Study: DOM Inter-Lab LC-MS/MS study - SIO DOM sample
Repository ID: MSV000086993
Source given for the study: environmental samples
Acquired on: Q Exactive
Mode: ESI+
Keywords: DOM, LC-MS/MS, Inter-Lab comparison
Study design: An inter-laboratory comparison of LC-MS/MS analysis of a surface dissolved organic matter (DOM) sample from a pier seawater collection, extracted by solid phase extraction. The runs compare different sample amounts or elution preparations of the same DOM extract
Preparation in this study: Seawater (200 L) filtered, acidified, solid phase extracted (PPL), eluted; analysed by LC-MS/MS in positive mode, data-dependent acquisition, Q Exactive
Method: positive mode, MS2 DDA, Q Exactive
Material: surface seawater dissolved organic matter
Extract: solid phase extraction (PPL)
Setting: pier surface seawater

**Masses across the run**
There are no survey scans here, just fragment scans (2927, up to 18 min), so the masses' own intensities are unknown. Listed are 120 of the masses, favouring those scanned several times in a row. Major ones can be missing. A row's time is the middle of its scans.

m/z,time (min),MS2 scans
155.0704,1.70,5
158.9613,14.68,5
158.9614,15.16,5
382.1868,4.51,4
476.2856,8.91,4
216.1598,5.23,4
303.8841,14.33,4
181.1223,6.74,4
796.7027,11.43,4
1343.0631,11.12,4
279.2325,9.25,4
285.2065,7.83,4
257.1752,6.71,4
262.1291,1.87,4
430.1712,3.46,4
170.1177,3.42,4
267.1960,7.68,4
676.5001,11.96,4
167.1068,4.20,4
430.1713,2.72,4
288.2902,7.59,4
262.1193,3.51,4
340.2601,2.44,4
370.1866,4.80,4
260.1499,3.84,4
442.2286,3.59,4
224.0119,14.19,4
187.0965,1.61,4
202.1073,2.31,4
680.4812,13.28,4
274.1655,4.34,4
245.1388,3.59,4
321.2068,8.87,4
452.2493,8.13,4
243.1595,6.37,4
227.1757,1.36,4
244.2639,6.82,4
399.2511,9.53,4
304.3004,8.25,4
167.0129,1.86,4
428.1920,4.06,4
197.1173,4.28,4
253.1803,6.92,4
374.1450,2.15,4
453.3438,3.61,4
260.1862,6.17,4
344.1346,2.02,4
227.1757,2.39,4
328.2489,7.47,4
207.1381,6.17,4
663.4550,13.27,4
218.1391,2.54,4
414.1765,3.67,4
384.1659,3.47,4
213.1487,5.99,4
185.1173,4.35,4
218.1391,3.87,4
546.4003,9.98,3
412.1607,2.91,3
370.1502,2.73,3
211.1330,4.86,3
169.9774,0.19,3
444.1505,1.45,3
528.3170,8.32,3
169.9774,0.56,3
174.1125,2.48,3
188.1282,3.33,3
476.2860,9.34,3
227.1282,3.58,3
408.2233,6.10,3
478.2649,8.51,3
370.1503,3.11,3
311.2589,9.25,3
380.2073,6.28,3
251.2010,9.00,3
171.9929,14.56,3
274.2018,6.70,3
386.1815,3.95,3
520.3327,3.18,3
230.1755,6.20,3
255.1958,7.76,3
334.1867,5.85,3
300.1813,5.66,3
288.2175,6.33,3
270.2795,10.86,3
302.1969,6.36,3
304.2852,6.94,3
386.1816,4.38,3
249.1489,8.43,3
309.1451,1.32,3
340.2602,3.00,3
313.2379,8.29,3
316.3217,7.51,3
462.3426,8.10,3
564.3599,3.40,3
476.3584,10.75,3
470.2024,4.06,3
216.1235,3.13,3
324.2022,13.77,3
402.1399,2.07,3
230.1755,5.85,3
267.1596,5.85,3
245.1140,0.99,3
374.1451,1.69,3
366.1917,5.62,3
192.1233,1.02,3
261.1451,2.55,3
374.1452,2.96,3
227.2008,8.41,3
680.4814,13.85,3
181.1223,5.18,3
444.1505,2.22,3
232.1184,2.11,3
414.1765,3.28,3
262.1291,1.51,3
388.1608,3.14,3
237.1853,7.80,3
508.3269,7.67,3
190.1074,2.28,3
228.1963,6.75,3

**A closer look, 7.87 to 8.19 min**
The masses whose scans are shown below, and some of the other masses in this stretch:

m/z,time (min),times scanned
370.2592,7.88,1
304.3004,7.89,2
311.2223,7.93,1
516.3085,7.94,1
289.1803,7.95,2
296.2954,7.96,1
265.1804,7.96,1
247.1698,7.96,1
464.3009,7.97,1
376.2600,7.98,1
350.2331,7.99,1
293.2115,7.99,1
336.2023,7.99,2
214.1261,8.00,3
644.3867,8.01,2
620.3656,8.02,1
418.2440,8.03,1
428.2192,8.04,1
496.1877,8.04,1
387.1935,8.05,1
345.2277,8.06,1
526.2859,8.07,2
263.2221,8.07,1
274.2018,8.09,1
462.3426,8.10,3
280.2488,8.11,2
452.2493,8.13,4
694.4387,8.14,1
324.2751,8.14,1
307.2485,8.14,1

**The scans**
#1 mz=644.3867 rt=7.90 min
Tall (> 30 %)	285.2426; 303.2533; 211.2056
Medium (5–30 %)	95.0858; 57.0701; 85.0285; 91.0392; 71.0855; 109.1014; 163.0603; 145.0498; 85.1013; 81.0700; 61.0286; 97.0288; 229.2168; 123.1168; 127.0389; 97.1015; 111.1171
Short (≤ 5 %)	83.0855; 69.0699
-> Best ion formula, uncertain: C29H58NO14+.
Peaks:
- 303.2533: C17H35O4+
- 285.2426: C17H33O3+
- 229.2168: C14H29O2+
- 211.2056: C14H27O+
- 163.0603: C6H11O5+
- 145.0498: C6H9O4+
- 127.0389: C6H7O3+
- 123.1168: C9H15+
- 111.1171: C8H15+
- 109.1014: C8H13+
- 97.1015: C7H13+
- 97.0288: C5H5O2+
- 95.0858: C7H11+
- 91.0392: C3H7O3+
- 85.1013: C6H13+
- 85.0285: C4H5O2+
- 83.0855: C6H11+
- 81.0700: C6H9+
- 71.0855: C5H11+
- 61.0286: C2H5O2+
- 57.0701: C4H9+

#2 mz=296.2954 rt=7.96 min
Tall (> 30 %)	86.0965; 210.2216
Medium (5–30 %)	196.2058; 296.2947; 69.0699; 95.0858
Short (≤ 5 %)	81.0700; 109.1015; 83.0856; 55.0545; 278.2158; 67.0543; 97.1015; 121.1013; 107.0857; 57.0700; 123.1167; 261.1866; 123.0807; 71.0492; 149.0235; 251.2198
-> Ion C19H38NO+, likely [M+H]+ of C19H37NO; structure open.
Peaks:
- 296.2947: C19H38NO+ (precursor)
- 210.2216: C14H28N+
- 196.2058: C13H26N+
- 95.0858: C7H11+
- 86.0965: C5H12N+
- 81.0700: C6H9+
- 69.0699: C5H9+

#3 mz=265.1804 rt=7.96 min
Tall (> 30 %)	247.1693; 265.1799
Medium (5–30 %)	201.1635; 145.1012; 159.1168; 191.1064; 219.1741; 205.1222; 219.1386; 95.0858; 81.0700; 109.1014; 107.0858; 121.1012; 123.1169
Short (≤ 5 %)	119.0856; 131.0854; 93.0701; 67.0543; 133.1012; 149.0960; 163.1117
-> Ion C16H25O3+, likely [M+H]+ of C16H24O3; structure open.
Peaks:
- 265.1799: C16H25O3+ (precursor)
- 247.1693: C16H23O2+
- 219.1741: C15H23O+
- 219.1386: C14H19O2+
- 205.1222: C13H17O2+
- 201.1635: C15H21+
- 191.1064: C12H15O2+
- 159.1168: C12H15+
- 145.1012: C11H13+
- 131.0854: C10H11+
- 123.1169: C9H15+
- 119.0856: C9H11+
- 109.1014: C8H13+
- 107.0858: C8H11+
- 95.0858: C7H11+
- 93.0701: C7H9+
- 81.0700: C6H9+

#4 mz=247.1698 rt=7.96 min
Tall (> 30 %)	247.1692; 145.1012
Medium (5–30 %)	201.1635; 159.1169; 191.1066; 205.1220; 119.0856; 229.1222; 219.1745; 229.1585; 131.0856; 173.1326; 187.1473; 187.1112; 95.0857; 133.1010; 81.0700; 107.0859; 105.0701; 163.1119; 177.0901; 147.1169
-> Elutes with scan 3, and the two masses fit one molecule, C16H24O3, as [M+H]+ there and [M+H-H2O]+ here. The ion is then C16H23O2+.
Peaks:
- 247.1692: C16H23O2+ (precursor)
- 229.1585: C16H21O+
- 219.1745: C15H23O+
- 205.1220: C13H17O2+
- 201.1635: C15H21+
- 191.1066: C12H15O2+
- 187.1112: C13H15O+
- 173.1326: C13H17+
- 163.1119: C11H15O+
- 159.1169: C12H15+
- 147.1169: C11H15+
- 145.1012: C11H13+
- 133.1010: C10H13+
- 131.0856: C10H11+
- 119.0856: C9H11+
- 107.0859: C8H11+
- 105.0701: C8H9+
- 95.0857: C7H11+
- 81.0700: C6H9+

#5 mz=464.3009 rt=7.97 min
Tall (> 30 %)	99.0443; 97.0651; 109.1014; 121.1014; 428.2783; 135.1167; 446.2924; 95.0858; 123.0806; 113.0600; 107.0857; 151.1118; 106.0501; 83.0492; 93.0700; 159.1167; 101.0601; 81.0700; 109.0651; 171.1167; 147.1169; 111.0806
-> Best ion formula, uncertain: C26H42NO6+.
Peaks:
- 446.2924: C26H40NO5+
- 428.2783: C26H38NO4+
- 171.1167: C13H15+
- 159.1167: C12H15+
- 151.1118: C10H15O+
- 147.1169: C11H15+
- 135.1167: C10H15+
- 113.0600: C6H9O2+
- 111.0806: C7H11O+
- 109.1014: C8H13+
- 109.0651: C7H9O+
- 107.0857: C8H11+
- 106.0501: C3H8NO3+
- 101.0601: C5H9O2+
- 99.0443: C5H7O2+
- 97.0651: C6H9O+
- 95.0858: C7H11+
- 93.0700: C7H9+
- 83.0492: C5H7O+
- 81.0700: C6H9+

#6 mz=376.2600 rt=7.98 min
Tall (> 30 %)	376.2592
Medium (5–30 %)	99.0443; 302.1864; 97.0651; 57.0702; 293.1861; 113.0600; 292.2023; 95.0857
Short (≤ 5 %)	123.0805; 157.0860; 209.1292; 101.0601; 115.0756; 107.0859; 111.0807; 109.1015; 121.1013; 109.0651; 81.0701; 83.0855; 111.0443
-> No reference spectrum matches. Formula candidates: C21H34N3O3+ 0.78. If right, neutral C21H33N3O3, [M+H]+. If C21H34N3O3+: peaks explained: 302.1864 C17H24N3O2+, 293.1861 C16H25N2O3+, 292.2023 C16H26N3O2+, 209.1292 C11H17N2O2+, 157.0860 C8H13O3+, 115.0756 C6H11O2+, 113.0600 C6H9O2+, 111.0807 C7H11O+, 111.0443 C6H7O2+, 109.1015 C8H13+, 109.0651 C7H9O+, 107.0859 C8H11+, 101.0601 C5H9O2+, 99.0443 C5H7O2+, 97.0651 C6H9O+, 95.0857 C7H11+, 83.0855 C6H11+, 81.0701 C6H9+, 57.0702 C4H9+.

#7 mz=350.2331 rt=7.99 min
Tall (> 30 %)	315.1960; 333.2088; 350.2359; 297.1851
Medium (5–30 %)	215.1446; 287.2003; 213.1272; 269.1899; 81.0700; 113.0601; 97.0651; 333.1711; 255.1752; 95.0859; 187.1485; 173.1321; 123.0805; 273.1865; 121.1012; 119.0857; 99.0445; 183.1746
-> Ion C20H32NO4+, likely [M+NH4]+ of C20H28O4; structure open.
Peaks:
- 350.2359: C20H32NO4+ (precursor)
- 315.1960: C20H27O3+
- 297.1851: C20H25O2+
- 287.2003: C19H27O2+
- 269.1899: C19H25O+
- 255.1752: C18H23O+
- 187.1485: C14H19+
- 183.1746: C12H23O+
- 173.1321: C13H17+
- 119.0857: C9H11+
- 113.0601: C6H9O2+
- 99.0445: C5H7O2+
- 97.0651: C6H9O+
- 95.0859: C7H11+
- 81.0700: C6H9+

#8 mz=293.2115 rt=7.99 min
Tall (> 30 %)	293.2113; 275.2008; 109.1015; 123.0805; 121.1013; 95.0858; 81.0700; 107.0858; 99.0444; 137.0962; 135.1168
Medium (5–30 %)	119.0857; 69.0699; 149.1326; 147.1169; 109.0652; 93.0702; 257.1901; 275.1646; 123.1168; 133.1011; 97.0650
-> Ion formula C18H29O3+; adduct and structure open.
Peaks:
- 293.2113: C18H29O3+ (precursor)
- 275.2008: C18H27O2+
- 257.1901: C18H25O+
- 149.1326: C11H17+
- 147.1169: C11H15+
- 137.0962: C9H13O+
- 135.1168: C10H15+
- 133.1011: C10H13+
- 123.1168: C9H15+
- 119.0857: C9H11+
- 109.1015: C8H13+
- 109.0652: C7H9O+
- 107.0858: C8H11+
- 99.0444: C5H7O2+
- 97.0650: C6H9O+
- 95.0858: C7H11+
- 93.0702: C7H9+
- 81.0700: C6H9+
- 69.0699: C5H9+

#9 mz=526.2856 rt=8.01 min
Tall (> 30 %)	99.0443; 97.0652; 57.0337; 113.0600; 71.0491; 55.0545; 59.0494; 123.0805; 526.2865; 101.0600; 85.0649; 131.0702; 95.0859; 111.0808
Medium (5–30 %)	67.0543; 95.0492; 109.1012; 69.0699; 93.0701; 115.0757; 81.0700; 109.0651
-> Best ion formula, uncertain: C23H44NO12+.
Peaks:
- 526.2865: C23H44NO12+ (precursor)
- 131.0702: C6H11O3+
- 115.0757: C6H11O2+
- 113.0600: C6H9O2+
- 111.0808: C7H11O+
- 109.1012: C8H13+
- 109.0651: C7H9O+
- 101.0600: C5H9O2+
- 99.0443: C5H7O2+
- 97.0652: C6H9O+
- 95.0859: C7H11+
- 95.0492: C6H7O+
- 93.0701: C7H9+
- 85.0649: C5H9O+
- 81.0700: C6H9+
- 71.0491: C4H7O+
- 69.0699: C5H9+
- 67.0543: C5H7+
- 59.0494: C3H7O+
- 57.0337: C3H5O+
- 55.0545: C4H7+

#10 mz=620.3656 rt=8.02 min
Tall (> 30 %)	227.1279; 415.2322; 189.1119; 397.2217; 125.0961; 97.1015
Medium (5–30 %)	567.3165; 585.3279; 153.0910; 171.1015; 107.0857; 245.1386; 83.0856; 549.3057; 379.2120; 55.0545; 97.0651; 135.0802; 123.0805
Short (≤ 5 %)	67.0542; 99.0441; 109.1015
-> Best ion formula, uncertain: C30H54NO12+.
Peaks:
- 585.3279: C30H49O11+
- 567.3165: C30H47O10+
- 549.3057: C30H45O9+
- 415.2322: C21H35O8+
- 397.2217: C21H33O7+
- 245.1386: C12H21O5+
- 227.1279: C12H19O4+
- 189.1119: C9H17O4+
- 171.1015: C9H15O3+
- 153.0910: C9H13O2+
- 135.0802: C9H11O+
- 125.0961: C8H13O+
- 109.1015: C8H13+
- 107.0857: C8H11+
- 99.0441: C5H7O2+
- 97.1015: C7H13+
- 97.0651: C6H9O+
- 83.0856: C6H11+
- 67.0542: C5H7+
- 55.0545: C4H7+

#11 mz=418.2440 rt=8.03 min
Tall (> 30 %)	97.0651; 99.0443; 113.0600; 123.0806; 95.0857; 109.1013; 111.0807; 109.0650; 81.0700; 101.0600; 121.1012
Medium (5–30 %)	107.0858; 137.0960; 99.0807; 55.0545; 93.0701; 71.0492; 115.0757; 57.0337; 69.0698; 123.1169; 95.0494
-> Best ion formula, uncertain: C20H36NO8+.
Peaks:
- 137.0960: C9H13O+
- 123.1169: C9H15+
- 115.0757: C6H11O2+
- 113.0600: C6H9O2+
- 111.0807: C7H11O+
- 109.1013: C8H13+
- 109.0650: C7H9O+
- 107.0858: C8H11+
- 101.0600: C5H9O2+
- 99.0807: C6H11O+
- 99.0443: C5H7O2+
- 97.0651: C6H9O+
- 95.0857: C7H11+
- 95.0494: C6H7O+
- 93.0701: C7H9+
- 81.0700: C6H9+
- 71.0492: C4H7O+
- 69.0698: C5H9+
- 57.0337: C3H5O+
- 55.0545: C4H7+

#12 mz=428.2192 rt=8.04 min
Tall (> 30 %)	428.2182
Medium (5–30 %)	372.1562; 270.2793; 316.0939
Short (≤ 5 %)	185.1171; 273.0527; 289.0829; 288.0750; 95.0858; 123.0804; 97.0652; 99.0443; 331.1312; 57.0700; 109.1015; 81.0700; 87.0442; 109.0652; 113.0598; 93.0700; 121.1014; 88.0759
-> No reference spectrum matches. Formula: undetermined. Mass differences fit C4H8 to 372.1562. By mass alone: 113.0598 C6H9O2+, 109.1015 C8H13+, 109.0652 C7H9O+, 99.0443 C5H7O2+, 97.0652 C6H9O+, 95.0858 C7H11+, 93.0700 C7H9+, 88.0759 C4H10NO+, 87.0442 C4H7O2+, 81.0700 C6H9+, 57.0700 C4H9+.

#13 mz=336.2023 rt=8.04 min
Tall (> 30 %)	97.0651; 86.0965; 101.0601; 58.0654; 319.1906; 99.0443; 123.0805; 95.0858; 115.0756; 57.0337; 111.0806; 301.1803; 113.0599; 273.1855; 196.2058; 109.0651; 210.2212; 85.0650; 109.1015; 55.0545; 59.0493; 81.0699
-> Best ion formula, uncertain: C15H30NO7+.
Peaks:
- 196.2058: C13H26N+
- 115.0756: C6H11O2+
- 113.0599: C6H9O2+
- 111.0806: C7H11O+
- 109.1015: C8H13+
- 109.0651: C7H9O+
- 101.0601: C5H9O2+
- 99.0443: C5H7O2+
- 97.0651: C6H9O+
- 95.0858: C7H11+
- 85.0650: C5H9O+
- 81.0699: C6H9+
- 59.0493: C3H7O+
- 57.0337: C3H5O+
- 55.0545: C4H7+

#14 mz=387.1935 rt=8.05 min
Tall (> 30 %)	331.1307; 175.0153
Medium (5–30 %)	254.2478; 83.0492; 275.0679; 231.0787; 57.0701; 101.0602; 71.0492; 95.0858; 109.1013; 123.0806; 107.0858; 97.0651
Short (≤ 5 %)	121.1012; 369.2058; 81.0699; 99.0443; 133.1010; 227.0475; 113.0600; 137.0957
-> Ion C21H27N2O5+, likely [M+H]+ of C21H26N2O5; structure open.

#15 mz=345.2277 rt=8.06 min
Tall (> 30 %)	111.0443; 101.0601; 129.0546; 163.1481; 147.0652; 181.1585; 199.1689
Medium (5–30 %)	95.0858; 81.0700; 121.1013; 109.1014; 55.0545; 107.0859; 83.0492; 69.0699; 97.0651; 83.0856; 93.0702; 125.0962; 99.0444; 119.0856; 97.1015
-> Ion C18H33O6+, likely [M+H]+ of C18H32O6; structure open.
Candidates for C18H32O6 [M+H]+, with the chance of each:
- O=C(O)CCCCCCCCCCCOC(=O)CCCCC(=O)O (in silico) 12%
- something else 88%
Peaks:
- 199.1689: C12H23O2+
- 181.1585: C12H21O+
- 163.1481: C12H19+
- 147.0652: C6H11O4+
- 129.0546: C6H9O3+
- 125.0962: C8H13O+
- 119.0856: C9H11+
- 111.0443: C6H7O2+
- 109.1014: C8H13+
- 107.0859: C8H11+
- 101.0601: C5H9O2+
- 99.0444: C5H7O2+
- 97.1015: C7H13+
- 97.0651: C6H9O+
- 95.0858: C7H11+
- 93.0702: C7H9+
- 83.0856: C6H11+
- 83.0492: C5H7O+
- 81.0700: C6H9+
- 69.0699: C5H9+
- 55.0545: C4H7+

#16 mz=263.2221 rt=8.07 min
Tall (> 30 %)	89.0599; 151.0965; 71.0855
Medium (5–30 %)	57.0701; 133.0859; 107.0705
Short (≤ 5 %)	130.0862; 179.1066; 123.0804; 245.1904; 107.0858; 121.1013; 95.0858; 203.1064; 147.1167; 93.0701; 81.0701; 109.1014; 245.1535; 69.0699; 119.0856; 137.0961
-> Likely 2-[2-(2-octoxyethoxy)ethoxy]ethanol, CCCCCCCCOCCOCCOCCO (C14H30O4, [M+H]+).
Candidates for C14H30O4 [M+H]+, with the chance of each:
- 2-[2-(2-octoxyethoxy)ethoxy]ethanol, CCCCCCCCOCCOCCOCCO 70%
- 2-[2-[2-(2-ethylhexoxy)ethoxy]ethoxy]ethanol, CCCCC(CC)COCCOCCOCCO 4%
- something else 26%
Peaks:
- 151.0965: C6H15O4+ from *OCCOCCOCCO
- 107.0705: C4H11O3+ from *OCCOCCO
- 71.0855: C5H11+ from *CCCCC
- 57.0701: C4H9+ from *CCCC

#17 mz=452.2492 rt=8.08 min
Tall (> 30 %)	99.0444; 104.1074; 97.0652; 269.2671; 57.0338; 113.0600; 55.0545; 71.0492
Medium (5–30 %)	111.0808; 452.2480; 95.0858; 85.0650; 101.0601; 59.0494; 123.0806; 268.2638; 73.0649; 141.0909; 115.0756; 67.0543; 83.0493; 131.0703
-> Best ion formula, uncertain: C20H38NO10+. This ion alone may not settle the call.
Peaks:
- 452.2480: C20H38NO10+ (precursor)
- 268.2638: C17H34NO+
- 141.0909: C8H13O2+
- 131.0703: C6H11O3+
- 115.0756: C6H11O2+
- 113.0600: C6H9O2+
- 111.0808: C7H11O+
- 101.0601: C5H9O2+
- 99.0444: C5H7O2+
- 97.0652: C6H9O+
- 95.0858: C7H11+
- 85.0650: C5H9O+
- 83.0493: C5H7O+
- 73.0649: C4H9O+
- 71.0492: C4H7O+
- 67.0543: C5H7+
- 59.0494: C3H7O+
- 57.0338: C3H5O+
- 55.0545: C4H7+

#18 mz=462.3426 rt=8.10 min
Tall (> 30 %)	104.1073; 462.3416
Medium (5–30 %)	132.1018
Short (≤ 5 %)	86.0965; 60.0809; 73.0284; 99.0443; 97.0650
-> [M+H]+ of C24H47NO7; a weak lead is LDGCC 14:0, CCCCCCCCCCCCCC(=O)OCC(O)COC(OCC[N+](C)(C)C)C(=O)[O-] or something close to it.
Peaks:
- 462.3416: C24H48NO7+ (precursor)
- 132.1018: C6H14NO2+
- 104.1073: C5H14NO+
- 86.0965: C5H12N+

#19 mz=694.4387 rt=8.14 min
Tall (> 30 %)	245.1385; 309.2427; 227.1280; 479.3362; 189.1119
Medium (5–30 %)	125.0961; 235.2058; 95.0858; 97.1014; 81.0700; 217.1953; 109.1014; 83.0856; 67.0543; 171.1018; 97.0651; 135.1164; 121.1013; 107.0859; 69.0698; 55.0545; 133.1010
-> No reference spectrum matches. Formula candidates: C34H64NO13+ 0.64. If right, neutral C34H60O13, [M+NH4]+. If C34H64NO13+: assigned product ions: 309.2427 C19H33O3+, 245.1385 C12H21O5+, 235.2058 C16H27O+, 227.1280 C12H19O4+, 217.1953 C16H25+, 189.1119 C9H17O4+, 171.1018 C9H15O3+, 135.1164 C10H15+, 133.1010 C10H13+, 125.0961 C8H13O+, 109.1014 C8H13+, 107.0859 C8H11+, 97.1014 C7H13+, 97.0651 C6H9O+, 95.0858 C7H11+, 83.0856 C6H11+, 81.0700 C6H9+, 69.0698 C5H9+, 67.0543 C5H7+, 55.0545 C4H7+.

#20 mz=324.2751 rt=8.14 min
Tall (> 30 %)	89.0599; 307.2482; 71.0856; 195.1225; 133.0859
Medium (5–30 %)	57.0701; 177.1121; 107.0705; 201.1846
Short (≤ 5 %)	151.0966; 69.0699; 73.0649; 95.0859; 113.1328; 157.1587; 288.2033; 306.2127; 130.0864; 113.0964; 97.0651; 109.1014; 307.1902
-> Tentatively CCCCCCCCOCCOCCOCCOCCO (C16H34O5, [M+NH4]+).
Candidates for C16H34O5 [M+NH4]+, with the chance of each:
- CCCCCCCCOCCOCCOCCOCCO 69%
- something else 31%
Peaks:
- 307.2482: C16H35O5+
- 195.1225: C8H19O5+
- 177.1121: C8H17O4+
- 151.0966: C6H15O4+
- 133.0859: C6H13O3+
- 107.0705: C4H11O3+
- 89.0599: C4H9O2+
- 71.0856: C5H11+
- 69.0699: C5H9+
- 57.0701: C4H9+

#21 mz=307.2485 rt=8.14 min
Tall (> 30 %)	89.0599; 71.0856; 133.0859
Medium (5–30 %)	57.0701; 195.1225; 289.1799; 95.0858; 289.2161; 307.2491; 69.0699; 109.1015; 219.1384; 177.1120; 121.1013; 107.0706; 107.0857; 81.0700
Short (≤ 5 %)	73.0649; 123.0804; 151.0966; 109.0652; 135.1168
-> Elutes with scan 20, and the two masses fit one molecule, C16H34O5, as [M+NH4]+ there and [M+H]+ here. That would make the ion C16H35O5+.
Peaks:
- 307.2491: C16H35O5+ (precursor)
- 195.1225: C8H19O5+
- 177.1120: C8H17O4+
- 151.0966: C6H15O4+
- 133.0859: C6H13O3+
- 109.1015: C8H13+
- 109.0652: C7H9O+
- 107.0857: C8H11+
- 107.0706: C4H11O3+
- 95.0858: C7H11+
- 89.0599: C4H9O2+
- 81.0700: C6H9+
- 73.0649: C4H9O+
- 71.0856: C5H11+
- 69.0699: C5H9+
- 57.0701: C4H9+

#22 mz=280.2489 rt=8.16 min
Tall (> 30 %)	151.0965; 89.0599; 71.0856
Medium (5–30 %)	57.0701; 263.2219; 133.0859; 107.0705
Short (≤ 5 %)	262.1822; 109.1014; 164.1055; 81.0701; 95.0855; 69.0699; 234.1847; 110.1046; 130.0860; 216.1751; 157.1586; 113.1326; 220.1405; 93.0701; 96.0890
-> Comes out with scan 16, and together they fit one molecule, C14H30O4, as [M+H]+ there and [M+NH4]+ here. Tentatively 2-[2-(2-octoxyethoxy)ethoxy]ethanol, CCCCCCCCOCCOCCOCCO (C14H30O4, [M+NH4]+). Likely class: Organooxygen compounds.
Candidates for C14H30O4 [M+NH4]+, with the chance of each:
- 2-[2-(2-octoxyethoxy)ethoxy]ethanol, CCCCCCCCOCCOCCOCCO 58%
- 2-[2-[2-(2-ethylhexoxy)ethoxy]ethoxy]ethanol, CCCCC(CC)COCCOCCOCCO 3%
- something else 39%
Peaks:
- 263.2219: C14H31O4+
- 151.0965: C6H15O4+
- 107.0705: C4H11O3+
- 71.0856: C5H11+
- 57.0701: C4H9+

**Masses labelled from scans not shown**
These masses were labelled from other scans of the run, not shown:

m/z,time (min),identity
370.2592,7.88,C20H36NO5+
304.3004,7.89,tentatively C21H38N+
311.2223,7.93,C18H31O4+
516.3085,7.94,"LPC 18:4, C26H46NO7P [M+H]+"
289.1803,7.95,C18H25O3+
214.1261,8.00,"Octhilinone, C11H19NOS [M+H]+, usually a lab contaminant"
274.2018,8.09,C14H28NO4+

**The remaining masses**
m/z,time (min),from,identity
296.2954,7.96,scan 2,probably C19H37NO [M+H]+
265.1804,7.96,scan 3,probably C16H24O3 [M+H]+
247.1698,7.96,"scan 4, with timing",probably [M+H-H2O]+ of the molecule that gives 265.1804 (C16H24O3)
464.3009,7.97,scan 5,tentatively C26H42NO6+
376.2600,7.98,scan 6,unassigned
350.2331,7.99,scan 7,probably C20H28O4 [M+NH4]+
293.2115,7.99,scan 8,C18H29O3+
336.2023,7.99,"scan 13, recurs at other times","tentatively C15H30NO7+ (perhaps background, or a peak's tail)"
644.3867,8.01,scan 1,tentatively C29H58NO14+
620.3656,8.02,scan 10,tentatively C30H54NO12+
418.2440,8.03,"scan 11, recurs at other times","tentatively C20H36NO8+ (perhaps background, or a peak's tail)"
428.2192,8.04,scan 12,unassigned
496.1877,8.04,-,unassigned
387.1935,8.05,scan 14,probably C21H26N2O5 [M+H]+
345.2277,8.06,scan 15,probably C18H32O6 [M+H]+
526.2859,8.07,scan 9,tentatively C23H44NO12+
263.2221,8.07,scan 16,"likely 2-[2-(2-octoxyethoxy)ethoxy]ethanol, C14H30O4 [M+H]+, usually a lab contaminant"
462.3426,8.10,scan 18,"tentatively LDGCC 14:0 or an isomer, C24H47NO7 [M+H]+"
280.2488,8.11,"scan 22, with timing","probably [M+NH4]+ of the molecule that gives 263.2221 (likely 2-[2-(2-octoxyethoxy)ethoxy]ethanol), usually a lab contaminant"
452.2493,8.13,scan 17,tentatively C20H38NO10+
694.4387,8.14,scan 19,unassigned
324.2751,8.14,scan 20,"tentatively CCCCCCCCOCCOCCOCCOCCO, C16H34O5 [M+NH4]+, usually a lab contaminant"
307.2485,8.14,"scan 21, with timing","probably [M+H]+ of the molecule that gives 324.2751 (tentatively CCCCCCCCOCCOCCOCCOCCO), usually a lab contaminant"

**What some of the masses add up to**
- At 7.96 min, 2 masses probably come from one molecule, C16H24O3: 265.1804 [M+H]+ and 247.1698 [M+H-H2O]+.
- At 8.07 min, 2 masses probably come from one molecule, likely 2-[2-(2-octoxyethoxy)ethoxy]ethanol (C14H30O4), usually a lab contaminant: 263.2221 [M+H]+ and 280.2488 [M+NH4]+.
- At 8.14 min, 2 masses probably come from one molecule, tentatively CCCCCCCCOCCOCCOCCOCCO (C16H34O5), usually a lab contaminant: 324.2751 [M+NH4]+ and 307.2485 [M+H]+.